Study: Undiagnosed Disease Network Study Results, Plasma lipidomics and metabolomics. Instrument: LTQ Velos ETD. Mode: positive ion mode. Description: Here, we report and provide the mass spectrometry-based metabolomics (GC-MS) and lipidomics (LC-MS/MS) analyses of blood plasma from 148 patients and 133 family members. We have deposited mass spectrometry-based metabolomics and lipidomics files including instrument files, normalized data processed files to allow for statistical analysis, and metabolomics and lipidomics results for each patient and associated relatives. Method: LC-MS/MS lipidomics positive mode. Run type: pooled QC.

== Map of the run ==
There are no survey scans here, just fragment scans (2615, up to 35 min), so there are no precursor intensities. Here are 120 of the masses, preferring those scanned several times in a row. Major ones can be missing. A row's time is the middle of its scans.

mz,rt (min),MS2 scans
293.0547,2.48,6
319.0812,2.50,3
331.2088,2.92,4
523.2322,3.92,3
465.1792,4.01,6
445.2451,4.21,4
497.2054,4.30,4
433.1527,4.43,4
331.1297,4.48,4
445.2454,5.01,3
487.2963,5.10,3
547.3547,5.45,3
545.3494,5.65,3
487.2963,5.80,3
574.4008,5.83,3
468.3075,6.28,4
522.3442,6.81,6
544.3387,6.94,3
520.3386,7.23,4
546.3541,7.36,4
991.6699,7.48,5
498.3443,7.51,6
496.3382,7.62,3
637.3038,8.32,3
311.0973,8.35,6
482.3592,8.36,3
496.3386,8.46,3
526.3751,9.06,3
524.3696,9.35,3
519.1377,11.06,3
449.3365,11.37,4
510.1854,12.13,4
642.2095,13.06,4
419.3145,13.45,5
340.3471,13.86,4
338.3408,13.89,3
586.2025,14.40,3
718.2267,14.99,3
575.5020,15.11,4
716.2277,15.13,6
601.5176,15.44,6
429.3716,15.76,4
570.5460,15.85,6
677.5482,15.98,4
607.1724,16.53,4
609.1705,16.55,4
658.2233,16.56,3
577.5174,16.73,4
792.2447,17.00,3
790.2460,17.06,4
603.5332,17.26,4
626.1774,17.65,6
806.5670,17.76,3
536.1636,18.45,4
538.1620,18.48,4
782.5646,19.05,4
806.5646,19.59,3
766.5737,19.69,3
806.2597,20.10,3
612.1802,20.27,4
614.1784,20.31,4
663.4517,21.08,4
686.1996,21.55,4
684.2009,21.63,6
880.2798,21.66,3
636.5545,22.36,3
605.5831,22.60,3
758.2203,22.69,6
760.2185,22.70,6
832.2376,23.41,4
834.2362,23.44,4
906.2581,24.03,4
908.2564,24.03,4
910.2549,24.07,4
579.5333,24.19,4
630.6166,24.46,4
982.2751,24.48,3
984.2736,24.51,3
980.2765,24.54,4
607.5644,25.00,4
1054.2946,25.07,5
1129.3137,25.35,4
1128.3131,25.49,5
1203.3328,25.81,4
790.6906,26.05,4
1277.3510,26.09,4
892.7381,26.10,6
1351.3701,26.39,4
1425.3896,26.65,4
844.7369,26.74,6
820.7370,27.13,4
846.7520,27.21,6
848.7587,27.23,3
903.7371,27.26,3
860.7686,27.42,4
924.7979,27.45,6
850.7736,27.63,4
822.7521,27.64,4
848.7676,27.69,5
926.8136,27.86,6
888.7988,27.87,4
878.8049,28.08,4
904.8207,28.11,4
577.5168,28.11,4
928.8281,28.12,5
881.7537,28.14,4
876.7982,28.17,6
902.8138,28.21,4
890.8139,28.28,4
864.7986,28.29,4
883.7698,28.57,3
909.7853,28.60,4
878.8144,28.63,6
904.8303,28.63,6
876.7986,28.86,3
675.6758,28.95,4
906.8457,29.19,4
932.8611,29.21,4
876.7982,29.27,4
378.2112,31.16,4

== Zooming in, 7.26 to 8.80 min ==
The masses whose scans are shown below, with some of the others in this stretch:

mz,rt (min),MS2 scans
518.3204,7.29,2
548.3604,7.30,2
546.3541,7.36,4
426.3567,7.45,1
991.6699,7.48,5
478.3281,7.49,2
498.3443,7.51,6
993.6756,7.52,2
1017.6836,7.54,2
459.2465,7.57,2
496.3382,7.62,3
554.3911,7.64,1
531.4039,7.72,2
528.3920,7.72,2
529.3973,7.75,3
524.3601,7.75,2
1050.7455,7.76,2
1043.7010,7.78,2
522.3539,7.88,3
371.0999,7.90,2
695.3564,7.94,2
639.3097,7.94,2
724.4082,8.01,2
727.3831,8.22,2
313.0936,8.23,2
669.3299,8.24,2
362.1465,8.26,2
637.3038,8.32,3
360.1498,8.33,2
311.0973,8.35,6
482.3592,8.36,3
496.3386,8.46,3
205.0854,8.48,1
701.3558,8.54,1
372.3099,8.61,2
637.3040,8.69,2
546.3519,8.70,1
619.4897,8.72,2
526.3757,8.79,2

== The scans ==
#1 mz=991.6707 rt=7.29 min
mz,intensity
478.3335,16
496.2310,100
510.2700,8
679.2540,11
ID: Tentative composition C48H101N2O14P2+. Estimated probability 0.64.

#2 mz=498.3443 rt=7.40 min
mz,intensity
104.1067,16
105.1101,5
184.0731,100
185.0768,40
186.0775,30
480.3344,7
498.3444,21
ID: Tentative composition C24H51NO7P+. What was isolated is the M+2 isotope of that ion. Estimated probability 0.84.

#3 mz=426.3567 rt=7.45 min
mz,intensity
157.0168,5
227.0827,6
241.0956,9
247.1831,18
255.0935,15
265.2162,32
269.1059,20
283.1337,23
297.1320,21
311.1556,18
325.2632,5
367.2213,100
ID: Tentative composition C25H48NO4+. Much of the strong signal is not assigned to this ion.

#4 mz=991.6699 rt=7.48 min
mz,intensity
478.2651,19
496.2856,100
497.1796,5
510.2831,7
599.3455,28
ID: Ion formula C48H101N2O14P2+; adduct and structure open. This scan alone may not settle the call. Estimated probability 0.96.
Fragment ions:
  m/z 599.3455 C28H57O9P2+
  m/z 496.2856 C33H38NO3+

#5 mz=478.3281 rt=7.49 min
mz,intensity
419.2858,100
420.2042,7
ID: Tentative composition C24H49NO6P+.

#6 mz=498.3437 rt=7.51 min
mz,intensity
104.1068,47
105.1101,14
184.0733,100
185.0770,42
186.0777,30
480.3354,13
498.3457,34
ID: Tentative composition C24H51NO7P+. What was isolated is the M+2 isotope of that ion. Estimated probability 0.64.

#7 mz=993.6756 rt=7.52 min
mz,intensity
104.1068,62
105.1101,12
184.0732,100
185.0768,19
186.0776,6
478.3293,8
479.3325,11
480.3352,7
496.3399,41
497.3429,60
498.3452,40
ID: Tentative composition C48H101N2O14P2+. What was isolated is the M+2 isotope of that ion. Estimated probability 0.86.

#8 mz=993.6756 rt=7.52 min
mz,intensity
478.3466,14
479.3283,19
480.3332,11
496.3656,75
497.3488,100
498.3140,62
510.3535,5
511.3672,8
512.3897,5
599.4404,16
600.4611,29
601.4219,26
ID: Tentative composition C48H101N2O14P2+. What was isolated is the M+2 isotope of that ion. Estimated probability 0.84.

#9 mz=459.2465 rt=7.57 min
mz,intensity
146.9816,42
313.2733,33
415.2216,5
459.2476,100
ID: [M+Na]+ of C21H41O7P; a weak lead is C=COP(=O)(O)OCC(O)COC(=O)CCCCCCCCCCCCCCC or something close to it. Estimated probability 0.51. Class: Glycerophospholipids.
Possible structures for C21H41O7P [M+Na]+ (probability):
  C=COP(=O)(O)OCC(O)COC(=O)CCCCCCCCCCCCCCC (0.25)
  CCCCCCCCCCCCCCCC(=O)OCC(O)COP1(=O)OCCO1 (in silico) (0.10)
  none of these (0.65)
Fragment ions:
  m/z 459.2476 C21H41NaO7P+ precursor
  m/z 415.2216 C19H37NaO6P+ loss of C2H4O
  m/z 313.2733 C19H37O3+ loss of C2H4NaO4P
  m/z 146.9816 C2H5NaO4P+

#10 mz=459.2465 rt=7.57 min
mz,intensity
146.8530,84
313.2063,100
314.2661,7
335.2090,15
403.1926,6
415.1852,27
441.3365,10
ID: Likely formula C21H41O7P ([M+Na]+, ion C21H41NaO7P+). Estimated probability 0.72. Class: Glycerophospholipids. This scan alone may not settle the call.
Possible structures for C21H41O7P [M+Na]+ (probability):
  C=COP(=O)(O)OCC(O)COC(=O)CCCCCCCCCCCCCCC (0.18)
  CCCCCCCCCCCCCCCC(=O)OCC(O)COP1(=O)OCCO1 (in silico) (0.07)
  none of these (0.75)
Fragment ions:
  m/z 415.1852 C18H33NaO7P+ loss of C3H8

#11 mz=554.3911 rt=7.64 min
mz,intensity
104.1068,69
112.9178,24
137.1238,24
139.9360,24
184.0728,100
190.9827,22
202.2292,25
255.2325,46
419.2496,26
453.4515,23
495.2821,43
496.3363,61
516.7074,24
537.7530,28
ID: Tentative composition C26H57N3O7P+. This scan alone may not settle the call.

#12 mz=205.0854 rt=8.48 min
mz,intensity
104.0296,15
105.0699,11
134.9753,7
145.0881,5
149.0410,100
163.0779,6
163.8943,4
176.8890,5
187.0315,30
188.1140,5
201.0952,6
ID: Reads as siloxane background ion. This scan alone may not settle the call. Estimated probability 0.93.

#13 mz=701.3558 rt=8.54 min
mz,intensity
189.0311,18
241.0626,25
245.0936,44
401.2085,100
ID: Tentative composition C35H59O10P2+. Estimated probability 0.75.
Fragment ions:
  m/z 401.2085 C20H34O6P+
  m/z 245.0936 C11H18O4P+
  m/z 241.0626 C11H14O4P+
  m/z 189.0311 C7H10O4P+

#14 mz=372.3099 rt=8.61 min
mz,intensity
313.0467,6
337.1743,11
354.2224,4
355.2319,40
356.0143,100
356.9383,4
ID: Tentative composition C21H42NO4+. Much of the strong signal is not assigned to this ion.

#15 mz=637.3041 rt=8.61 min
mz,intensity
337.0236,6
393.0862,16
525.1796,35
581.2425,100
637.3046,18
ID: Losses from the precursor: C4H8 to 581.2425. Formula candidates: C29H49O15+, score 0.76. The first would be C29H48O15 as [M+H]+. Assuming C29H49O15+: fragments: 581.2425 C25H41O15+, 525.1796 C21H33O15+, 393.0862 C11H21O15+.

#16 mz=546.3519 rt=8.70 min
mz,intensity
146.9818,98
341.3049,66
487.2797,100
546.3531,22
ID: Likely the lipid LPC 18:0 (C26H54NO7P, [M+Na]+). Estimated probability 0.74.
Fragment ions:
  m/z 546.3531 C26H54NNaO7P+ precursor
  m/z 487.2797 C23H45NaO7P+ loss of C3H9N
  m/z 341.3049 C21H41O3+
  m/z 146.9818 C2H5NaO4P+

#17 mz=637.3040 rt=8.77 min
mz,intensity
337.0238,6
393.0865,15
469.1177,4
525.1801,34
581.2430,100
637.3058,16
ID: Losses from the precursor: C4H8 to 581.2430. Formula candidates: C29H49O15+, score 0.74. Assuming C29H49O15+: assigned product ions: 581.2430 C25H41O15+, 525.1801 C21H33O15+, 469.1177 C17H25O15+, 393.0865 C11H21O15+.

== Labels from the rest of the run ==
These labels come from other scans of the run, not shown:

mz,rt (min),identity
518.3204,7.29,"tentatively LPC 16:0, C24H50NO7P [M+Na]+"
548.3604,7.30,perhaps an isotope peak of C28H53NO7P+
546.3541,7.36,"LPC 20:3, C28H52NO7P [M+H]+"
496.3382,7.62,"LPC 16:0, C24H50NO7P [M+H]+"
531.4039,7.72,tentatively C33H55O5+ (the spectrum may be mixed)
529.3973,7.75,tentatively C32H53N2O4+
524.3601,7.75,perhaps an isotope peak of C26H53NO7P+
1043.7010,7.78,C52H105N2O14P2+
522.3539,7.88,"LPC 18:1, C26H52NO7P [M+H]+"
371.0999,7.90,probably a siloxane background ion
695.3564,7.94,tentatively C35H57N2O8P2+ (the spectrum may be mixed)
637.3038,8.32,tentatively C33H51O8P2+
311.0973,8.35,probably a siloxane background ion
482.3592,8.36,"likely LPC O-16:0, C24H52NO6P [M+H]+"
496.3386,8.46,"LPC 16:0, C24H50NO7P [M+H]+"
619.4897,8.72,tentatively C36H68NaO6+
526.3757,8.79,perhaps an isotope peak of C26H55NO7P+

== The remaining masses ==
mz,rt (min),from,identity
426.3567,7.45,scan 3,tentatively C25H48NO4+ (the spectrum may be mixed)
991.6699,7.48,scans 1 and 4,tentatively C48H101N2O14P2+
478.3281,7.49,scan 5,tentatively C24H49NO6P+
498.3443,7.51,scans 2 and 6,perhaps an isotope peak of C24H51NO7P+
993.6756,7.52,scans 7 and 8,perhaps an isotope peak of C48H101N2O14P2+
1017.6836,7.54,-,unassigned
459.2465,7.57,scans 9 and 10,"tentatively C=COP(=O)(O)OCC(O)COC(=O)CCCCCCCCCCCCCCC or an isomer, C21H41O7P [M+Na]+"
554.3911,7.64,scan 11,tentatively C26H57N3O7P+
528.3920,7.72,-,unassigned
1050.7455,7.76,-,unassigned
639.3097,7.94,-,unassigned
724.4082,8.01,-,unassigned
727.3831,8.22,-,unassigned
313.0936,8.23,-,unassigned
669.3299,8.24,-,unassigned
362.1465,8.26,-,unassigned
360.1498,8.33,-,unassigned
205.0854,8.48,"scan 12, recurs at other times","probably a siloxane background ion (perhaps background, or a peak's tail)"
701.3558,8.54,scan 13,tentatively C35H59O10P2+
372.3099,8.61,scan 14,tentatively C21H42NO4+ (the spectrum may be mixed)
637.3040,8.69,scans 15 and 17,unassigned
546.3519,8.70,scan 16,"likely LPC 18:0, C26H54NO7P [M+Na]+"